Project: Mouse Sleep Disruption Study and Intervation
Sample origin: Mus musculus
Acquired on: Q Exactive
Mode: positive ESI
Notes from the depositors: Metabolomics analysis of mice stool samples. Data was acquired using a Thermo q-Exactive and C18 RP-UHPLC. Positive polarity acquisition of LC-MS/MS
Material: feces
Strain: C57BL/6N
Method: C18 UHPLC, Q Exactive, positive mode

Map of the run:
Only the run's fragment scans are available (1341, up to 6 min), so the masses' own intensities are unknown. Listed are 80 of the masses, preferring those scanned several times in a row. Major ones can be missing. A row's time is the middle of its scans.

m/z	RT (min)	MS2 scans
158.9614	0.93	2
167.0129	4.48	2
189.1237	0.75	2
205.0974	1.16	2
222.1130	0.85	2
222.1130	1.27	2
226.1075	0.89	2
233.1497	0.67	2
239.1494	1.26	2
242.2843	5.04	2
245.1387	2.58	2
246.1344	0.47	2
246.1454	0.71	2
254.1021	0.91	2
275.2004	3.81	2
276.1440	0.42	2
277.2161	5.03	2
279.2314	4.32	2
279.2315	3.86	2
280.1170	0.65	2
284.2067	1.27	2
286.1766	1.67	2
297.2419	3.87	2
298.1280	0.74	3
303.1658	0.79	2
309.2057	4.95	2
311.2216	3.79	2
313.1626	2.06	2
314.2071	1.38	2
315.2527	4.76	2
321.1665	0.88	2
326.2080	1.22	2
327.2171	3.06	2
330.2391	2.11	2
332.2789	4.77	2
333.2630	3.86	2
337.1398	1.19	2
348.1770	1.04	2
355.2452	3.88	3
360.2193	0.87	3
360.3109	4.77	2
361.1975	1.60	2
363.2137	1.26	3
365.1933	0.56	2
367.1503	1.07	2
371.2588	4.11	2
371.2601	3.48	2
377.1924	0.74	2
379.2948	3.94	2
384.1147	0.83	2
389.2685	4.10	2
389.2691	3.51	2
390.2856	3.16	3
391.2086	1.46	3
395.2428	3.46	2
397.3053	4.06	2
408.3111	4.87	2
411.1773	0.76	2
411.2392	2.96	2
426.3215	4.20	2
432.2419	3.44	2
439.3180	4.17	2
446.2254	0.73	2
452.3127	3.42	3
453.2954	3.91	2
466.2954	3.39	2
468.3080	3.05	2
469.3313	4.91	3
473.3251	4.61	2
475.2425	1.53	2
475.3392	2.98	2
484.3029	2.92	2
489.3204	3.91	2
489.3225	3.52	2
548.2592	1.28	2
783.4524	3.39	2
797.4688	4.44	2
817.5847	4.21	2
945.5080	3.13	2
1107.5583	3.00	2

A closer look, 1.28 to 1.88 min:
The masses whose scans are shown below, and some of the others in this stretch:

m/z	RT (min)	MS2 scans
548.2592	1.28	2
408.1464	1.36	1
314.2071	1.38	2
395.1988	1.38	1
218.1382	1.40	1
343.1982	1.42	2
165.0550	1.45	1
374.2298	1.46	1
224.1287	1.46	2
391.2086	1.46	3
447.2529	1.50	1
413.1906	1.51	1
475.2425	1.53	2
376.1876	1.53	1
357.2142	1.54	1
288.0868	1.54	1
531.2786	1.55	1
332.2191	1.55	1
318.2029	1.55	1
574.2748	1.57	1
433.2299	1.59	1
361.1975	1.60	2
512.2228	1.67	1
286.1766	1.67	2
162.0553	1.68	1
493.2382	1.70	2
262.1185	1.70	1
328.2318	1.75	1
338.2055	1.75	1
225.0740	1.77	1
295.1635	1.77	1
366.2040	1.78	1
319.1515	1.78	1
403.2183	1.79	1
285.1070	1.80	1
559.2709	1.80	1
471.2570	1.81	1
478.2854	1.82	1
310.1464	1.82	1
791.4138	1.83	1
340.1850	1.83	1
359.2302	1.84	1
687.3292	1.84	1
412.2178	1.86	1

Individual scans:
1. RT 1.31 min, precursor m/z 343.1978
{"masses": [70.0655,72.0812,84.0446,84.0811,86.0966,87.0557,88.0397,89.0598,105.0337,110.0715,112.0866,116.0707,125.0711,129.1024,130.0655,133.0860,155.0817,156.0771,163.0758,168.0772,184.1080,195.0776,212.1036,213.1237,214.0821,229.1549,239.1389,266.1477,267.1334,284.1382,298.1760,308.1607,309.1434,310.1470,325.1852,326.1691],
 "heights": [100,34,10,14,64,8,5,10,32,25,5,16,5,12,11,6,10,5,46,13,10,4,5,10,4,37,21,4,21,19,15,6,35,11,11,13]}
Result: Tentatively Asn-Pro-Ile, CCC(C)C(NC(=O)C1CCCN1C(=O)C(N)CC(N)=O)C(=O)O or a related isomer (C15H26N4O5, [M+H]+). Estimated probability 0.52.
Peak assignments:
- 326.1691 C15H24N3O5+ (NH3 lost)
- 325.1852 C15H25N4O4+ (H2O lost)
- 308.1607 C15H22N3O4+ (H2O + NH3 lost)
- 298.1760 C14H24N3O4+ (CH3NO lost)
- 284.1382 C13H20N2O5+•
- 267.1334 C13H19N2O4+ (C2H8N2O lost)
- 239.1389 C12H19N2O3+
- 229.1549 C11H21N2O3+
- 213.1237 C10H17N2O3+
- 212.1036 C9H14N3O3+
- 195.0776 C9H11N2O3+
- 184.1080 C8H14N3O2+
- 168.0772 C7H10N3O2+
- 163.0758 C10H11O2+
- 156.0771 C6H10N3O2+
- 155.0817 C7H11N2O2+
- 133.0860 C6H13O3+
- 130.0655 C9H8N+
- 129.1024 C6H13N2O+
- 125.0711 C6H9N2O+
- 116.0707 C5H10NO2+
- 112.0866 C5H10N3+
- 110.0715 C5H8N3+
- 105.0337 C7H5O+
- 89.0598 C4H9O2+
- 88.0397 C3H6NO2+
- 87.0557 C3H7N2O+
- 86.0966 C5H12N+
- 84.0811 C5H10N+
- 84.0446 C4H6NO+
- 72.0812 C4H10N+
- 70.0655 C4H8N+
Possible structures for C15H26N4O5 [M+H]+ (probability):
- Asn-Pro-Ile, CCC(C)C(NC(=O)C1CCCN1C(=O)C(N)CC(N)=O)C(=O)O (13%)
- Asn-Pro-Leu, CC(C)CC(NC(=O)C1CCCN1C(=O)C(N)CC(N)=O)C(=O)O (8%)
- something else (79%)

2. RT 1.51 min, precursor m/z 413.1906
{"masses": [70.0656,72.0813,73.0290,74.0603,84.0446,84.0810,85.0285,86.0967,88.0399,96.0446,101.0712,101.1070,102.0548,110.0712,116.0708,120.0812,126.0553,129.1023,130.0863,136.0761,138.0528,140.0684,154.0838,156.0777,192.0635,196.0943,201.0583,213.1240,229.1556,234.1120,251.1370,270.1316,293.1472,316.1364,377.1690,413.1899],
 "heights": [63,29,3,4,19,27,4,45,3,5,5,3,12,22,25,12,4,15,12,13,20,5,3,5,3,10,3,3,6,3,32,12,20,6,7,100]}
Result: Mass differences fit 2 H2O to 377.1690, C6H10O5 to 251.1370. By mass alone: 120.0812 C8H10N+, 116.0708 C5H10NO2+, 102.0548 C4H8NO2+, 101.1070 C5H13N2+, 101.0712 C4H9N2O+, 88.0399 C3H6NO2+, 86.0967 C5H12N+, 85.0285 C4H5O2+, 84.0810 C5H10N+, 84.0446 C4H6NO+, 74.0603 C3H8NO+, 72.0813 C4H10N+, 70.0656 C4H8N+. Possible markers: 120.0812 (phenylalanine immonium), 86.0967 (leucine or isoleucine immonium), 84.0810 (lysine or pipecolate immonium).

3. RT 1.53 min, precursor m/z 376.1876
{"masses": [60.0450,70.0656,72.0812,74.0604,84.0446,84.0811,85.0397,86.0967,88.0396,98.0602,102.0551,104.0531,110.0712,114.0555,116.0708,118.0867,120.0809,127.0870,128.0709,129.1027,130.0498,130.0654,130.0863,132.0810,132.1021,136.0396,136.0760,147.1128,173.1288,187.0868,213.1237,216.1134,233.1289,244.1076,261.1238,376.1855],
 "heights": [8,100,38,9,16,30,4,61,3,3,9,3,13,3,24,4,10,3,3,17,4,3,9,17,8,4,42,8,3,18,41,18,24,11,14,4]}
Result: By mass alone: 147.1128 C6H15N2O2+, 132.0810 C9H10N+, 120.0809 C8H10N+, 116.0708 C5H10NO2+, 102.0551 C4H8NO2+, 86.0967 C5H12N+, 84.0811 C5H10N+, 84.0446 C4H6NO+, 74.0604 C3H8NO+, 72.0812 C4H10N+, 70.0656 C4H8N+, 60.0450 C2H6NO+. Possible markers: 86.0967 (leucine or isoleucine immonium), 84.0811 (lysine or pipecolate immonium), 84.0446 (glutamate or glutamine fragment). Ranked ion formulas (unconfirmed): C19H26N3O5+ 0.24.

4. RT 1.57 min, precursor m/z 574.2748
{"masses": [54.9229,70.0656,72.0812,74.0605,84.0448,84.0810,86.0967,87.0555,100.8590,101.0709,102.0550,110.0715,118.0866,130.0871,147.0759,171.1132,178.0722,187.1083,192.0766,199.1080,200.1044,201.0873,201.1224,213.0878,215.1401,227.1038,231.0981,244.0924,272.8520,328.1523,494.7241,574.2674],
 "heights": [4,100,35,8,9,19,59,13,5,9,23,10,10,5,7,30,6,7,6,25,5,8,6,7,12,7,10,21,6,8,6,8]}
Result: By mass alone: 147.0759 C5H11N2O3+, 130.0871 C6H12NO2+, 118.0866 C5H12NO2+, 102.0550 C4H8NO2+, 101.0709 C4H9N2O+, 87.0555 C3H7N2O+, 86.0967 C5H12N+, 84.0810 C5H10N+, 84.0448 C4H6NO+, 74.0605 C3H8NO+, 72.0812 C4H10N+, 70.0656 C4H8N+. Possible markers: 86.0967 (leucine or isoleucine immonium), 84.0810 (lysine or pipecolate immonium), 70.0656 (proline immonium).

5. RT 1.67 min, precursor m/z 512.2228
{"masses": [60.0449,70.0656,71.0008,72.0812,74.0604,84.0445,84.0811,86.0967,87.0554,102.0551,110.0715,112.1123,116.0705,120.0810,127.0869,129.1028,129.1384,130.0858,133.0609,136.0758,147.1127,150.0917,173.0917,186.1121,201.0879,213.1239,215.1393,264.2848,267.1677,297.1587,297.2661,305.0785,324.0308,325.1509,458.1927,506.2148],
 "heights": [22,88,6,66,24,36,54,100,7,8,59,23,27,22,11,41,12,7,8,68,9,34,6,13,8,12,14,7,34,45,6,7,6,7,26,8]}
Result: Mass differences fit 3 H2O to 458.1927. By mass alone: 147.1127 C6H15N2O2+, 129.1384 C7H17N2+, 120.0810 C8H10N+, 116.0705 C5H10NO2+, 112.1123 C7H14N+, 102.0551 C4H8NO2+, 87.0554 C3H7N2O+, 86.0967 C5H12N+, 84.0811 C5H10N+, 84.0445 C4H6NO+, 74.0604 C3H8NO+, 72.0812 C4H10N+, 70.0656 C4H8N+, 60.0449 C2H6NO+. Possible markers: 120.0810 (phenylalanine immonium), 86.0967 (leucine or isoleucine immonium), 84.0811 (lysine or pipecolate immonium).

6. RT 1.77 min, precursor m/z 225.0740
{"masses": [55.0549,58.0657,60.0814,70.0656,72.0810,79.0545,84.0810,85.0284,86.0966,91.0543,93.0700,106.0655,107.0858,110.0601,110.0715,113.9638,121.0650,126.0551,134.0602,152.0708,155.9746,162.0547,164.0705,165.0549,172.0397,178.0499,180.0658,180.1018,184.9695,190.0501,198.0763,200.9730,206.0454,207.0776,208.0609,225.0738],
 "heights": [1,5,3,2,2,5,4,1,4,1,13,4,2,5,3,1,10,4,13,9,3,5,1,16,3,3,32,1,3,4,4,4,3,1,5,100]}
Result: By mass alone: 106.0655 C7H8N+, 93.0700 C7H9+, 79.0545 C6H7+, 72.0810 C4H10N+, 70.0656 C4H8N+, 60.0814 C3H10N+, 58.0657 C3H8N+.

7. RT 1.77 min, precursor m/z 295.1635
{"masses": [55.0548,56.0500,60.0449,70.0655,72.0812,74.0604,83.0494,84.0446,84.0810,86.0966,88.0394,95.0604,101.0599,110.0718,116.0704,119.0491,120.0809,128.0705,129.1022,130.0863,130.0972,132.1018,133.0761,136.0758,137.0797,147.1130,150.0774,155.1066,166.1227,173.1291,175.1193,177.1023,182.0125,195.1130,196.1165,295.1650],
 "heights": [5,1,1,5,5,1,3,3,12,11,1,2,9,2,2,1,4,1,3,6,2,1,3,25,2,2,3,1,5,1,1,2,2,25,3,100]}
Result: By mass alone: 133.0761 C8H9N2+, 120.0809 C8H10N+, 116.0704 C5H10NO2+, 95.0604 C5H7N2+, 88.0394 C3H6NO2+, 86.0966 C5H12N+, 84.0810 C5H10N+, 84.0446 C4H6NO+, 72.0812 C4H10N+, 70.0655 C4H8N+, 55.0548 C4H7+. Possible markers: 120.0809 (phenylalanine immonium), 86.0966 (leucine or isoleucine immonium), 84.0810 (lysine or pipecolate immonium). Ranked ion formulas (unconfirmed): C15H23N2O4+ 0.13. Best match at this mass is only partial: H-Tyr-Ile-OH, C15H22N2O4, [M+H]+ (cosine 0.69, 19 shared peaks).

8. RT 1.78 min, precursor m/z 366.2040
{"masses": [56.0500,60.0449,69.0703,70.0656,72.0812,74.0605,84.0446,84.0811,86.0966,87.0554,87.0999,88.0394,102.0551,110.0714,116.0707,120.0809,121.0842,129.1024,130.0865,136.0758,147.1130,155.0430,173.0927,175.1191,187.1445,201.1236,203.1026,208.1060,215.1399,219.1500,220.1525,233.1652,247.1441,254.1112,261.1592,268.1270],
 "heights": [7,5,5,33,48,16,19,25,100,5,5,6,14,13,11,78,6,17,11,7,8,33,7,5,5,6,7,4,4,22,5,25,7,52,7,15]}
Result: Tentatively Leu-Ala-Tyr, CC(C)CC(N)C(=O)NC(C)C(=O)NC(Cc1ccc(O)cc1)C(=O)O or a related isomer (C18H27N3O5, [M+H]+). A better scan would help confirm this. Estimated probability 0.50.
Peak assignments:
- 261.1592 C15H21N2O2+
- 247.1441 C14H19N2O2+
- 233.1652 C14H21N2O+
- 219.1500 C13H19N2O+
- 215.1399 C10H19N2O3+
- 203.1026 C8H15N2O4+
- 201.1236 C9H17N2O3+
- 187.1445 C9H19N2O2+
- 173.0927 C7H13N2O3+
- 147.1130 C6H15N2O2+
- 136.0758 C8H10NO+
- 130.0865 C6H12NO2+
- 129.1024 C6H13N2O+
- 120.0809 C8H10N+
- 116.0707 C5H10NO2+
- 110.0714 C5H8N3+
- 102.0551 C4H8NO2+
- 88.0394 C3H6NO2+
- 87.0554 C3H7N2O+
- 86.0966 C5H12N+
- 84.0811 C5H10N+
- 84.0446 C4H6NO+
- 74.0605 C3H8NO+
- 72.0812 C4H10N+
- 70.0656 C4H8N+
- 69.0703 C5H9+
- 60.0449 C2H6NO+
- 56.0500 C3H6N+

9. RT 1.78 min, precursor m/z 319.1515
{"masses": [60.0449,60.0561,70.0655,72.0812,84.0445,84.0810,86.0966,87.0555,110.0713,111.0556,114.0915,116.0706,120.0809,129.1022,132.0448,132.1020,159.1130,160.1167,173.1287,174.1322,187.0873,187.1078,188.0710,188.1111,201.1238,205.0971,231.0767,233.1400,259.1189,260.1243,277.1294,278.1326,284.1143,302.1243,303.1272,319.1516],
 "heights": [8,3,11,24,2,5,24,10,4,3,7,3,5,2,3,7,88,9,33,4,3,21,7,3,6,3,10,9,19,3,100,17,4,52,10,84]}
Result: Best ion formula, uncertain: C14H19N6O3+. A better scan would help confirm this. Estimated probability 0.73.
Peak assignments:
- 319.1516 C14H19N6O3+ (precursor)
- 302.1243 C14H16N5O3+ (NH3 lost)
- 284.1143 C14H14N5O2+ (H2O + NH3 lost)
- 277.1294 C13H17N4O3+ (CH2N2 lost)
- 259.1189 C13H15N4O2+ (CH4N2O lost)
- 233.1400 C12H17N4O+ (C2H2N2O2 lost)
- 231.0767 C12H11N2O3+ (C2H8N4 lost)
- 188.0710 C11H10NO2+
- 187.1078 C8H15N2O3+
- 159.1130 C7H15N2O2+
- 132.1020 C6H14NO2+
- 120.0809 C8H10N+
- 114.0915 C6H12NO+
- 87.0555 C3H7N2O+
- 86.0966 C5H12N+
- 84.0810 C5H10N+
- 72.0812 C4H10N+
- 70.0655 C4H8N+
- 60.0449 C2H6NO+

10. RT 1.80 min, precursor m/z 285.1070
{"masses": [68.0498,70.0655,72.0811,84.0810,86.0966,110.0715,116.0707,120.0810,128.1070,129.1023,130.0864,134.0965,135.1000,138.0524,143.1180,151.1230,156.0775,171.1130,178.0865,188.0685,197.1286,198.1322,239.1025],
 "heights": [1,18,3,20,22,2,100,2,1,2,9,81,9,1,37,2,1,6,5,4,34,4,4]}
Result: Ranked ion formulas (unconfirmed): C12H17N2O6+ 0.56. The first would be C12H16N2O6 as [M+H]+. Assuming C12H17N2O6+: fragment formulas: 239.1025 C11H15N2O4+, 197.1286 C10H17N2O2+, 178.0865 C10H12NO2+, 171.1130 C8H15N2O2+, 134.0965 C9H12N+, 130.0864 C6H12NO2+, 116.0707 C5H10NO2+, 86.0966 C5H12N+, 84.0810 C5H10N+, 70.0655 C4H8N+.

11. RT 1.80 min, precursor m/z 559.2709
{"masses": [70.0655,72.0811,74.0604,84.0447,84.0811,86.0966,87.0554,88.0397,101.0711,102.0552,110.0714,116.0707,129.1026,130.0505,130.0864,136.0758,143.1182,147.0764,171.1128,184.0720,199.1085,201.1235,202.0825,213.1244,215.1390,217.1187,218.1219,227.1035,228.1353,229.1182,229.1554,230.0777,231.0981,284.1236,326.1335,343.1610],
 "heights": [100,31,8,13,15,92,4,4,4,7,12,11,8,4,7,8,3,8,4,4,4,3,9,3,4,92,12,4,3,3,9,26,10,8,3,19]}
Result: Likely formula C23H38N6O10 ([M+H]+, ion C23H39N6O10+). Estimated probability 0.77.
Peak assignments:
- 284.1236 C12H18N3O5+
- 230.0777 C8H12N3O5+
- 229.1554 C11H21N2O3+
- 202.0825 C7H12N3O4+
- 147.0764 C5H11N2O3+
- 136.0758 C8H10NO+
- 130.0864 C6H12NO2+
- 129.1026 C6H13N2O+
- 116.0707 C5H10NO2+
- 110.0714 C5H8N3+
- 102.0552 C4H8NO2+
- 87.0554 C3H7N2O+
- 86.0966 C5H12N+
- 84.0811 C5H10N+
- 84.0447 C4H6NO+
- 74.0604 C3H8NO+
- 72.0811 C4H10N+
- 70.0655 C4H8N+

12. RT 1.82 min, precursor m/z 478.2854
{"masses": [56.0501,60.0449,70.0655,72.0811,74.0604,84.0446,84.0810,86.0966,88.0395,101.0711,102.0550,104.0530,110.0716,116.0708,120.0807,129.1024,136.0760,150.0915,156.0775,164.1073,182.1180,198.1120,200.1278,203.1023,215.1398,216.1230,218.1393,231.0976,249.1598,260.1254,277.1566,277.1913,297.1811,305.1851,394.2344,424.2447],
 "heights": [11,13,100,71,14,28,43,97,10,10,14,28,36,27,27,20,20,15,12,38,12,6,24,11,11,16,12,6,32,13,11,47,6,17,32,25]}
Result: Best ion formula, uncertain: C20H40N5O8+. Another ion of the same compound would help confirm this. Estimated probability 0.74.
Peak assignments:
- 305.1851 C17H25N2O3+
- 297.1811 C15H25N2O4+
- 260.1254 C10H18N3O5+
- 249.1598 C14H21N2O2+
- 231.0976 C9H15N2O5+
- 216.1230 C10H18NO4+
- 215.1398 C10H19N2O3+
- 203.1023 C8H15N2O4+
- 200.1278 C10H18NO3+
- 198.1120 C10H16NO3+
- 182.1180 C10H16NO2+
- 164.1073 C10H14NO+
- 156.0775 C6H10N3O2+
- 150.0915 C9H12NO+
- 136.0760 C8H10NO+
- 129.1024 C6H13N2O+
- 120.0807 C8H10N+
- 116.0708 C5H10NO2+
- 110.0716 C5H8N3+
- 102.0550 C4H8NO2+
- 101.0711 C4H9N2O+
- 88.0395 C3H6NO2+
- 86.0966 C5H12N+
- 84.0810 C5H10N+
- 84.0446 C4H6NO+
- 74.0604 C3H8NO+
- 72.0811 C4H10N+
- 70.0655 C4H8N+
- 60.0449 C2H6NO+
- 56.0501 C3H6N+

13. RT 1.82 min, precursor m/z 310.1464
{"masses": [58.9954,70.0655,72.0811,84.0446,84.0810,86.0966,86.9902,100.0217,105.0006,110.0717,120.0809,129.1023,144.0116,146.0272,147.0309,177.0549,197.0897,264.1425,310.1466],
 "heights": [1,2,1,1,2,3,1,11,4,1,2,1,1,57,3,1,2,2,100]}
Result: Ranked ion formulas (unconfirmed): C16H24NO3S+ 0.90. The first would be C16H23NO3S as [M+H]+. Assuming C16H24NO3S+: fragments: 146.0272 C5H8NO2S+, 120.0809 C8H10N+, 105.0006 C3H5O2S+, 100.0217 C4H6NS+, 86.0966 C5H12N+.

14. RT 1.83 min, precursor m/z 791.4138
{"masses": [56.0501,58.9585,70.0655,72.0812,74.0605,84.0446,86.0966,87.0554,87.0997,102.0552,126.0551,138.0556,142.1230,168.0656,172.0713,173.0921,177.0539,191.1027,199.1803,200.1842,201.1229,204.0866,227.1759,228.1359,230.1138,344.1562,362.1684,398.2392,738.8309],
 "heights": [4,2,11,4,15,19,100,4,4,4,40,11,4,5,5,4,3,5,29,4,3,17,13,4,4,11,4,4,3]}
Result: Likely formula C33H58N8O14 ([M+H]+, ion C33H59N8O14+). Estimated probability 0.75.
Peak assignments:
- 227.1759 C12H23N2O2+
- 204.0866 C8H14NO5+
- 199.1803 C11H23N2O+
- 191.1027 C7H15N2O4+
- 172.0713 C6H10N3O3+
- 168.0656 C8H10NO3+
- 138.0556 C7H8NO2+
- 126.0551 C6H8NO2+
- 102.0552 C4H8NO2+
- 86.0966 C5H12N+
- 84.0446 C4H6NO+
- 74.0605 C3H8NO+
- 72.0812 C4H10N+
- 70.0655 C4H8N+
- 56.0501 C3H6N+

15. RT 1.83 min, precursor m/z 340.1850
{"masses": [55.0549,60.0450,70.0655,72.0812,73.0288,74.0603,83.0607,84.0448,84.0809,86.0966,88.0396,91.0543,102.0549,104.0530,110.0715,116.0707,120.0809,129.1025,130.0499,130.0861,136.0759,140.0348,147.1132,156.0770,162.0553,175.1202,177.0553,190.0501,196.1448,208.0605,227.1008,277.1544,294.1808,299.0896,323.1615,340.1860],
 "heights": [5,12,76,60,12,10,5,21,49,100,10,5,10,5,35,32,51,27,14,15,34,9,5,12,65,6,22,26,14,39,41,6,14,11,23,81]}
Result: Likely formula C14H27N3O5 ([M+Na]+, ion C14H27N3NaO5+). Another ion of the same compound would help confirm this. Estimated probability 0.83.
Peak assignments:
- 340.1860 C14H27N3NaO5+ (precursor)
- 294.1808 C13H25N3NaO3+ (CH2O2 lost)
- 277.1544 C13H22N2NaO3+ (CH5NO2 lost)
- 227.1008 C8H16N2NaO4+
- 196.1448 C10H18N3O+
- 177.0553 C10H9O3+
- 175.1202 C9H16N2Na+
- 162.0553 C9H8NO2+
- 156.0770 C6H10N3O2+
- 147.1132 C6H15N2O2+
- 140.0348 C6H6NO3+
- 136.0759 C8H10NO+
- 130.0861 C6H12NO2+
- 130.0499 C5H8NO3+
- 129.1025 C6H13N2O+
- 120.0809 C8H10N+
- 116.0707 C5H10NO2+
- 110.0715 C5H8N3+
- 102.0549 C4H8NO2+
- 91.0543 C7H7+
- 88.0396 C3H6NO2+
- 86.0966 C5H12N+
- 84.0809 C5H10N+
- 84.0448 C4H6NO+
- 83.0607 C4H7N2+
- 74.0603 C3H8NO+
- 73.0288 C3H5O2+
- 72.0812 C4H10N+
- 70.0655 C4H8N+
- 60.0450 C2H6NO+
- 55.0549 C4H7+

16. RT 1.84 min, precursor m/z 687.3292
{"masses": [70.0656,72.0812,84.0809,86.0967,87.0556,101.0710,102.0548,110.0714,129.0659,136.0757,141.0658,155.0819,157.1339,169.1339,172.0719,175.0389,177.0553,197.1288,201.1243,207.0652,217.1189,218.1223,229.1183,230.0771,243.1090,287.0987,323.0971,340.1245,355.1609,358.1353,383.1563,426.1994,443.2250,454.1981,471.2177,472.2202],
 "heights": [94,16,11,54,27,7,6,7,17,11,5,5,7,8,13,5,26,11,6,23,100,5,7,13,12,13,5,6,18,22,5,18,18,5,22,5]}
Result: Likely formula C28H46N8O12 ([M+H]+, ion C28H47N8O12+). Estimated probability 0.84. Class: Polypeptides.
Peak assignments:
- 207.0652 C11H11O4+
- 201.1243 C9H17N2O3+
- 197.1288 C10H17N2O2+
- 177.0553 C10H9O3+
- 175.0389 C10H7O3+
- 172.0719 C6H10N3O3+
- 169.1339 C9H17N2O+
- 157.1339 C8H17N2O+
- 155.0819 C7H11N2O2+
- 141.0658 C6H9N2O2+
- 136.0757 C8H10NO+
- 129.0659 C5H9N2O2+
- 110.0714 C5H8N3+
- 102.0548 C4H8NO2+
- 101.0710 C4H9N2O+
- 87.0556 C3H7N2O+
- 86.0967 C5H12N+
- 84.0809 C5H10N+
- 72.0812 C4H10N+
- 70.0656 C4H8N+

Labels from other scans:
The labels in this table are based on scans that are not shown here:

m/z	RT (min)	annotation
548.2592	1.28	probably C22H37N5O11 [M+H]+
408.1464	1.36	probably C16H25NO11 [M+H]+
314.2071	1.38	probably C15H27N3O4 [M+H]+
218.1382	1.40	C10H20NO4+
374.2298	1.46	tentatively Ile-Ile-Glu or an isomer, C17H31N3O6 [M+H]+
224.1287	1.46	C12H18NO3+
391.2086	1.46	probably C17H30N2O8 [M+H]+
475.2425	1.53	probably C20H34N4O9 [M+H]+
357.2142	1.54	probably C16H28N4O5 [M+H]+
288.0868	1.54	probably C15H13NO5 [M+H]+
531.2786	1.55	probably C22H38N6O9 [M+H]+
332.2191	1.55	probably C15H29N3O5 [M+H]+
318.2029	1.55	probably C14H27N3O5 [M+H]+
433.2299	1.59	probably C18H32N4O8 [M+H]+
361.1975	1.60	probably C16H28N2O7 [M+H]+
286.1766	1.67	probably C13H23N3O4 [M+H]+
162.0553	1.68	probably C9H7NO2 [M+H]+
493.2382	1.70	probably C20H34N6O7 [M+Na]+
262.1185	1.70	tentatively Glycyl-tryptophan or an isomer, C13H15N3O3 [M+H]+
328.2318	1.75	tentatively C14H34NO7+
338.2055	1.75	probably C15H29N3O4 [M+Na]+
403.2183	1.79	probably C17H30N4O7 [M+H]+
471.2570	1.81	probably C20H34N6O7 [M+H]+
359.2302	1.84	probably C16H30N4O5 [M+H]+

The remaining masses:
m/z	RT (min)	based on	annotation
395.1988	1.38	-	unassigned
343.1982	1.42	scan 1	tentatively Asn-Pro-Ile or an isomer, C15H26N4O5 [M+H]+
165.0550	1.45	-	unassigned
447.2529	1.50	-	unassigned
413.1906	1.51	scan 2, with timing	probably [M+Na]+ of the molecule that gives 391.2086 (C17H30N2O8)
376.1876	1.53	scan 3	unassigned
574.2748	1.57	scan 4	unassigned
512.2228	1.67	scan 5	unassigned
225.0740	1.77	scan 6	unassigned
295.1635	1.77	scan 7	unassigned
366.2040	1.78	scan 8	tentatively Leu-Ala-Tyr or an isomer, C18H27N3O5 [M+H]+
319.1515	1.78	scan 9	tentatively C14H19N6O3+
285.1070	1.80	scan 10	unassigned
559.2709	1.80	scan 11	probably C23H38N6O10 [M+H]+
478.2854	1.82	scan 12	tentatively C20H40N5O8+
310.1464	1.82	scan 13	unassigned
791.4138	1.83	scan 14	probably C33H58N8O14 [M+H]+
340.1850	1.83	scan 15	probably C14H27N3O5 [M+Na]+
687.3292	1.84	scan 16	probably C28H46N8O12 [M+H]+
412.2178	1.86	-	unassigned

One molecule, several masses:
- At 1.46 min, 2 masses probably come from one molecule, C17H30N2O8: 391.2086 [M+H]+ and 413.1906 [M+Na]+.